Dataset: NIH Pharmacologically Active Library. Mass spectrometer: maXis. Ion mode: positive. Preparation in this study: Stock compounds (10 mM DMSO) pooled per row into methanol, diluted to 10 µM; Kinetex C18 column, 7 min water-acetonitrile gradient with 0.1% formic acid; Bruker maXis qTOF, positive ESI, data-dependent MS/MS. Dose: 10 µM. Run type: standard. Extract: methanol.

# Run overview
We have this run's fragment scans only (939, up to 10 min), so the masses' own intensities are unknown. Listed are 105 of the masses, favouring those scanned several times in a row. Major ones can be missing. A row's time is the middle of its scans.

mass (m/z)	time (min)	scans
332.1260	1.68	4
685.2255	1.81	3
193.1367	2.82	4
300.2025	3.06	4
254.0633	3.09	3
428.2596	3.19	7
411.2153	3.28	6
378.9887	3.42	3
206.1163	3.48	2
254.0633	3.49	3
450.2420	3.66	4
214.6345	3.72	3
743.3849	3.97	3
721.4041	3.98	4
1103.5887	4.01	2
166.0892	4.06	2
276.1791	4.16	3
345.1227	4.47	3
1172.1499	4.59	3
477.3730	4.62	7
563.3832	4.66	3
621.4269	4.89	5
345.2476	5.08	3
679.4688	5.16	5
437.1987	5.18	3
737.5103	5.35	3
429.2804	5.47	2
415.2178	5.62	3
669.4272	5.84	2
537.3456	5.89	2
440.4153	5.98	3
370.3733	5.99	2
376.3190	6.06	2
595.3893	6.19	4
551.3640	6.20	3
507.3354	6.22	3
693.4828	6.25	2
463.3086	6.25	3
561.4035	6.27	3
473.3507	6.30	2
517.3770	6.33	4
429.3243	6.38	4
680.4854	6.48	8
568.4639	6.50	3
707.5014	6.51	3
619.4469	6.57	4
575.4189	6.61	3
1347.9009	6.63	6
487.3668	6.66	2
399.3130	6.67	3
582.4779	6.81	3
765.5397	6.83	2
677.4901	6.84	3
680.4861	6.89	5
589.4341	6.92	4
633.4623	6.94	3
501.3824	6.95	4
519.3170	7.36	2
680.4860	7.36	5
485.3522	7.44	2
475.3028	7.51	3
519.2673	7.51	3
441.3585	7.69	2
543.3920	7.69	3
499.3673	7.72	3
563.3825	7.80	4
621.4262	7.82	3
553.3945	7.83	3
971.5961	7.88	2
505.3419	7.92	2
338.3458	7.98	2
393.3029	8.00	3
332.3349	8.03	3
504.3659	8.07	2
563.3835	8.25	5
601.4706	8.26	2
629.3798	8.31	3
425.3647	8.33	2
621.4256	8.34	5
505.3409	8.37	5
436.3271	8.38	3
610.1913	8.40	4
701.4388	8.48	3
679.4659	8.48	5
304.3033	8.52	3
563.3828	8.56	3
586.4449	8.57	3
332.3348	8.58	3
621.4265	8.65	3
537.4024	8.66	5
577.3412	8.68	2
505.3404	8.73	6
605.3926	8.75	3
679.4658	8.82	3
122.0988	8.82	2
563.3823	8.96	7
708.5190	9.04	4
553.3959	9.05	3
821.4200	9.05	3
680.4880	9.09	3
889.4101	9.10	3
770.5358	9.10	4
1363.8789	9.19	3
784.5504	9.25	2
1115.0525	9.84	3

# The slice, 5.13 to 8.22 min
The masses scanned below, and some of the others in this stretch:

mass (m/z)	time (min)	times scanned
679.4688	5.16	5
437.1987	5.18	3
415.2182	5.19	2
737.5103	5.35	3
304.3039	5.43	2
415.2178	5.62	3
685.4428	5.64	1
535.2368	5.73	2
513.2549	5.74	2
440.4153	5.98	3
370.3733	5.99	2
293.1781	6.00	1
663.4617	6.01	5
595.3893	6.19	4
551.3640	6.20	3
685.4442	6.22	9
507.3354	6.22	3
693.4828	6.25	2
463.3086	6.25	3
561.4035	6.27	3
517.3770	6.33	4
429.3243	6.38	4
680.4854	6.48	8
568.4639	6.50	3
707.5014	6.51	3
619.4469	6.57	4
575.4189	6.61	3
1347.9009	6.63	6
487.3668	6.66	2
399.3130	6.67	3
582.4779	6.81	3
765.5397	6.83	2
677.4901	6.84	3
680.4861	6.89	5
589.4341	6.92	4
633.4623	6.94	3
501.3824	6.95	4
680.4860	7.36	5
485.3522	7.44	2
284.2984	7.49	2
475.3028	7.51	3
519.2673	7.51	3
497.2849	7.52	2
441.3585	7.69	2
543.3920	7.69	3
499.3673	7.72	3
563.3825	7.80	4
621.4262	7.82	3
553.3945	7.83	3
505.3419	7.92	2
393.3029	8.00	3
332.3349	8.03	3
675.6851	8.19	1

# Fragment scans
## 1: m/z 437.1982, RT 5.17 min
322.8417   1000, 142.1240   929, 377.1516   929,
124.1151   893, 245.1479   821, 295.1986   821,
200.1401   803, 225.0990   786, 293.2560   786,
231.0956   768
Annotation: Best ion formula, uncertain: C24H30NaO6+. This ion alone may not settle the call. Much of the strong signal is not assigned to this ion.

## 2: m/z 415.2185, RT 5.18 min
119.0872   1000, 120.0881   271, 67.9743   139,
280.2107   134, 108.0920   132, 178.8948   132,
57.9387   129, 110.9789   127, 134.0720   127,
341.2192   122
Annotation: Best ion formula, uncertain: C24H32ClN2O2+. A better scan would help confirm this. Much of the strong signal is not assigned to this ion.

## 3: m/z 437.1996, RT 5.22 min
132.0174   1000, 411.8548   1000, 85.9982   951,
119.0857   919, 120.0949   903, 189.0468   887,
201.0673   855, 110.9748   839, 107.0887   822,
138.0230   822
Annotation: Best ion formula, uncertain: C24H31ClN2NaO2+. This ion alone may not settle the call.

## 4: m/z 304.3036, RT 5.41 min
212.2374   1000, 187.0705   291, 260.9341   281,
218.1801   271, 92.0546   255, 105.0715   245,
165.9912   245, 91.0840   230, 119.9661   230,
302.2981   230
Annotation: Composition C21H38N+; not identified further. A better scan would help confirm this. Much of the strong signal is not assigned to this ion.

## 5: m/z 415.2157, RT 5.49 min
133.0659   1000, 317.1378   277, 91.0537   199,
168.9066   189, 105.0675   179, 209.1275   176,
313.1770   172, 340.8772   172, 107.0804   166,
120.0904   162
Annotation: Best ion formula, uncertain: C24H31O6+. A better scan would help confirm this. Much of the strong signal is not assigned to this ion.

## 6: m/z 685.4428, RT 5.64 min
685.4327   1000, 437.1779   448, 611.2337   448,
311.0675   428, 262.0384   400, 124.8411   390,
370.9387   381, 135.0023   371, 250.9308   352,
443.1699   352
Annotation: Composition C42H63NaO4P+; not identified further. This ion alone may not settle the call. Much of the strong signal is not assigned to this ion.

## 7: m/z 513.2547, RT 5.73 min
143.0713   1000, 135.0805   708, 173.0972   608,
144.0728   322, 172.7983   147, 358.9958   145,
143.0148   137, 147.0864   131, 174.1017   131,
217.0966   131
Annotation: Best ion formula, uncertain: C29H37O8+. This ion alone may not settle the call.
Peak assignments:
  135.0805: C9H11O+
  143.0713: C7H11O3+
  173.0972: C12H13O+

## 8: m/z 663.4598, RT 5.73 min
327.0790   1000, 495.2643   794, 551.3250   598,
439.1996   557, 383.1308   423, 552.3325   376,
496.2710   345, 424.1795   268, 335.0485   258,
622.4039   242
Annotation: Best ion formula, uncertain: C42H64O4P+. A better scan would help confirm this.

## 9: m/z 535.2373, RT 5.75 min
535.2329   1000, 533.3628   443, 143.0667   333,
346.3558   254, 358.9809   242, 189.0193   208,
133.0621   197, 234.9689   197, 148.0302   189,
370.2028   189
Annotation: Best ion formula, uncertain: C29H36NaO8+. This ion alone may not settle the call. Much of the strong signal is not assigned to this ion.

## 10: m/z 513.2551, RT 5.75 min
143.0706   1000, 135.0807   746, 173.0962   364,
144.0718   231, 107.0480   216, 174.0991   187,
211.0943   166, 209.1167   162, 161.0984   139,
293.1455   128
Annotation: Best ion formula, uncertain: C29H37O8+. This ion alone may not settle the call.
Peak assignments:
  107.0480: C7H7O+
  135.0807: C9H11O+
  143.0706: C7H11O3+
  173.0962: C12H13O+
  209.1167: C12H17O3+
  211.0943: C11H15O4+

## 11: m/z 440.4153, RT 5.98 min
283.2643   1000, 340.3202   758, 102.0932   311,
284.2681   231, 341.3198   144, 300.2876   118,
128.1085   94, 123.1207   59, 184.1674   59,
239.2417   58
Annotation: Ion C27H54NO3+, likely [M+H]+ of C27H53NO3; structure open.
Possible structures for C27H53NO3 [M+H]+ (probability):
  21% CCCCCCCCCCCCCCCC(=O)OCCN1C(C)(C)CC(O)CC1(C)C (in silico)
  79% not listed
Peak assignments:
  128.1085: C7H14NO+
  184.1674: C11H22NO+
  283.2643: C18H35O2+
  300.2876: C18H38NO2+
  340.3202: C21H42NO2+
  341.3198: C25H41+

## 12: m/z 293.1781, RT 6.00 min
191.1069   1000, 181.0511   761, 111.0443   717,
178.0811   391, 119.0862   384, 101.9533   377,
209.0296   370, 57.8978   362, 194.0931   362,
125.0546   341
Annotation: Best ion formula, uncertain: C17H25O4+. A better scan would help confirm this. Much of the strong signal is not assigned to this ion.

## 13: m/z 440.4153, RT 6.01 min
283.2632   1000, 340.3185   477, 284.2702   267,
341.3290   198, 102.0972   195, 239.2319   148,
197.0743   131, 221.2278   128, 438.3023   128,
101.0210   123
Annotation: Ion C27H54NO3+, likely [M+H]+ of C27H53NO3; structure open. Class: Fatty Acyls. A better scan would help confirm this.
Possible structures for C27H53NO3 [M+H]+ (probability):
  19% CCCCCCCCCCCCCCCC(=O)OCCN1C(C)(C)CC(O)CC1(C)C (in silico)
  81% not listed
Peak assignments:
  221.2278: C16H29+
  283.2632: C18H35O2+
  340.3185: C21H42NO2+

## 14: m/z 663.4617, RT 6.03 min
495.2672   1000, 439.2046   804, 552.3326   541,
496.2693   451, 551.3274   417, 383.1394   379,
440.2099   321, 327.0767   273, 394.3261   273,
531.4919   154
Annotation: [M+H]+ of C42H63O4P, probably Tris(2,4-di-tert-butylphenyl)phosphate, CC(C)(C)c1ccc(OP(=O)(Oc2ccc(C(C)(C)C)cc2C(C)(C)C)Oc2ccc(C(C)(C)C)cc2C(C)(C)C)c(C(C)(C)C)c1. Class: Organic phosphoric acids and derivatives. A better scan would help confirm this.
Possible structures for C42H63O4P [M+H]+ (probability):
  75% Tris(2,4-di-tert-butylphenyl)phosphate, CC(C)(C)c1ccc(OP(=O)(Oc2ccc(C(C)(C)C)cc2C(C)(C)C)Oc2ccc(C(C)(C)C)cc2C(C)(C)C)c(C(C)(C)C)c1
  25% not listed
Peak assignments:
  383.1394: C22H24O4P+
  439.2046: C26H32O4P+
  495.2672: C30H40O4P+
  531.4919: C39H63+
  551.3274: C34H48O4P+

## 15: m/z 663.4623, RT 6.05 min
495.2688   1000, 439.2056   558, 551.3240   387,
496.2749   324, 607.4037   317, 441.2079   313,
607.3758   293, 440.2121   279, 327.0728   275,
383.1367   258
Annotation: Best ion formula, uncertain: C42H64O4P+. A better scan would help confirm this.

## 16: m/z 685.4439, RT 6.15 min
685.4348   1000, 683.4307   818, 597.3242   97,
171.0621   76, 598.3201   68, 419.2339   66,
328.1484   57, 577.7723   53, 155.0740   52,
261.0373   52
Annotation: Best ion formula, uncertain: C42H63NaO4P+. This ion alone may not settle the call.

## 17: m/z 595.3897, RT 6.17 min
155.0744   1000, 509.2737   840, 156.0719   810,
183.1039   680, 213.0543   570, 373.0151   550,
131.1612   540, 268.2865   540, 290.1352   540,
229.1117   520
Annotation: Best ion formula, uncertain: C33H55O9+. A better scan would help confirm this.

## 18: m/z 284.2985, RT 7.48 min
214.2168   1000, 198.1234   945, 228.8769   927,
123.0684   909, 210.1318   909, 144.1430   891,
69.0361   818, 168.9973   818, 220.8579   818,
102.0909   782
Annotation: Best ion formula, uncertain: C18H38NO+. A better scan would help confirm this. Much of the strong signal is not assigned to this ion.

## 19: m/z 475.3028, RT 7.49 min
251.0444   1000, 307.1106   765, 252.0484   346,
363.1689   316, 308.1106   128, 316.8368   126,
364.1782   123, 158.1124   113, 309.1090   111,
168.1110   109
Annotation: [M+H]+ of C28H43O4P; best candidate, uncertain: bis(2,4-ditert-butylphenyl) hydrogen phosphate, CC(C)(C)c1ccc(OP(=O)(O)Oc2ccc(C(C)(C)C)cc2C(C)(C)C)c(C(C)(C)C)c1. A better scan would help confirm this.
Possible structures for C28H43O4P [M+H]+ (probability):
  64% bis(2,4-ditert-butylphenyl) hydrogen phosphate, CC(C)(C)c1ccc(OP(=O)(O)Oc2ccc(C(C)(C)C)cc2C(C)(C)C)c(C(C)(C)C)c1
  36% not listed
Peak assignments:
  251.0444: C12H12O4P+
  307.1106: C16H20O4P+
  363.1689: C20H28O4P+

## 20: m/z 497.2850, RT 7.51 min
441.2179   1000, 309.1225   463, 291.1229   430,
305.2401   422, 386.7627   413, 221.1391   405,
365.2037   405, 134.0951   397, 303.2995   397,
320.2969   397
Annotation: Comes out with scan 19, and the two masses fit one molecule, C28H43O4P, as [M+H]+ there and [M+Na]+ here. So this ion is probably C28H43NaO4P+.

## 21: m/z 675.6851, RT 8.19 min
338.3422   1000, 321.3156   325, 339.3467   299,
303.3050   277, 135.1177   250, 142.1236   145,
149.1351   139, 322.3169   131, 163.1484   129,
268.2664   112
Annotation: Composition C44H87N2O2+; not identified further.
Peak assignments:
  135.1177: C10H15+
  142.1236: C8H16NO+
  163.1484: C12H19+
  303.3050: C22H39+
  321.3156: C22H41O+
  338.3422: C22H44NO+

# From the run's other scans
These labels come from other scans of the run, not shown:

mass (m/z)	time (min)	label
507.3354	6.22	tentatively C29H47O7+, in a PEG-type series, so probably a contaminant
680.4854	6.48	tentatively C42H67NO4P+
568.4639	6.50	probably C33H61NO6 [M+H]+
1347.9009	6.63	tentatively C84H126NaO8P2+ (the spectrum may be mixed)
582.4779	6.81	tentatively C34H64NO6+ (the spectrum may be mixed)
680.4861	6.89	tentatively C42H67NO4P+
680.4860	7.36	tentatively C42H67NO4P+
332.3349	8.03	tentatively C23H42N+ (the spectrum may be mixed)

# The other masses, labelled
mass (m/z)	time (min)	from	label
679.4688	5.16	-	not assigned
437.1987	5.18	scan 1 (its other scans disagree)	tentatively C24H30NaO6+ (the spectrum may be mixed)
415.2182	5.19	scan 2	tentatively C24H32ClN2O2+ (the spectrum may be mixed)
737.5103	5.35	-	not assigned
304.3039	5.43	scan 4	probably C21H38N+ (the spectrum may be mixed)
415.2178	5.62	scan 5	tentatively C24H31O6+ (the spectrum may be mixed)
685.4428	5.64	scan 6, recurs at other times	probably C42H63NaO4P+ (the spectrum may be mixed) (perhaps background, or a peak's tail)
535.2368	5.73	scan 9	tentatively C29H36NaO8+ (the spectrum may be mixed)
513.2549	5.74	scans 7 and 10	tentatively C29H37O8+
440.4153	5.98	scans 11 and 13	probably C27H53NO3 [M+H]+
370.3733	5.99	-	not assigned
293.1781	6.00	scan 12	tentatively C17H25O4+ (the spectrum may be mixed)
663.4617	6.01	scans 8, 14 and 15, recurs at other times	likely Tris(2,4-di-tert-butylphenyl)phosphate, C42H63O4P [M+H]+, usually a lab contaminant (perhaps background, or a peak's tail)
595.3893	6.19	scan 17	tentatively C33H55O9+, in a PEG-type series, so probably a contaminant
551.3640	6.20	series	probably an ethoxylated polymer, in a series 44.026 Da apart in neutral mass
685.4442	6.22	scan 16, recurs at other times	tentatively C42H63NaO4P+ (perhaps background, or a peak's tail)
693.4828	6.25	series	probably an ethoxylated polymer, in a series 44.026 Da apart in neutral mass
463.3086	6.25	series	probably an ethoxylated polymer, in a series 44.026 Da apart in neutral mass
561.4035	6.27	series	probably an ethoxylated polymer, in a series 44.026 Da apart in neutral mass
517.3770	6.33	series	probably an ethoxylated polymer, in a series 44.026 Da apart in neutral mass
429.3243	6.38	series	probably an ethoxylated polymer, in a series 44.026 Da apart in neutral mass
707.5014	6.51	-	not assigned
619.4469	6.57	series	probably an ethoxylated polymer, in a series 44.026 Da apart in neutral mass
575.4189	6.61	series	probably an ethoxylated polymer, in a series 44.026 Da apart in neutral mass
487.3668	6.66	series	probably an ethoxylated polymer, in a series 44.026 Da apart in neutral mass
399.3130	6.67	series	probably an ethoxylated polymer, in a series 44.026 Da apart in neutral mass
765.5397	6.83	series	probably an ethoxylated polymer, in a series 44.026 Da apart in neutral mass
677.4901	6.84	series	probably an ethoxylated polymer, in a series 44.026 Da apart in neutral mass
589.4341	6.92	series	probably an ethoxylated polymer, in a series 44.026 Da apart in neutral mass
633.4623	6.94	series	probably an ethoxylated polymer, in a series 44.026 Da apart in neutral mass
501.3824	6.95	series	probably an ethoxylated polymer, in a series 44.026 Da apart in neutral mass
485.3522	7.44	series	probably an ethoxylated polymer, in a series 44.026 Da apart in neutral mass
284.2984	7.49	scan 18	tentatively C18H38NO+ (the spectrum may be mixed)
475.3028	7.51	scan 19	tentatively bis(2,4-ditert-butylphenyl) hydrogen phosphate, C28H43O4P [M+H]+, usually a lab contaminant
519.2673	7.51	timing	probably [M+2Na-H]+ of the molecule that gives 475.3028 (C28H43O4P), usually a lab contaminant
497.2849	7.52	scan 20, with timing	probably [M+Na]+ of the molecule that gives 475.3028 (C28H43O4P), usually a lab contaminant
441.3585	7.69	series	probably an ethoxylated polymer, in a series 44.026 Da apart in neutral mass
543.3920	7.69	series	probably an ethoxylated polymer, in a series 44.026 Da apart in neutral mass
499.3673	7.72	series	probably an ethoxylated polymer, in a series 44.026 Da apart in neutral mass
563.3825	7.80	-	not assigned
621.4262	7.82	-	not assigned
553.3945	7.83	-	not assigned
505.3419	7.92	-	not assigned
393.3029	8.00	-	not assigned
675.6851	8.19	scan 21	C44H87N2O2+

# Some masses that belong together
- At 7.51 min, 3 masses probably come from one molecule, tentatively bis(2,4-ditert-butylphenyl) hydrogen phosphate (C28H43O4P), usually a lab contaminant: 475.3028 [M+H]+, 497.2849 [M+Na]+ and 519.2673 [M+2Na-H]+.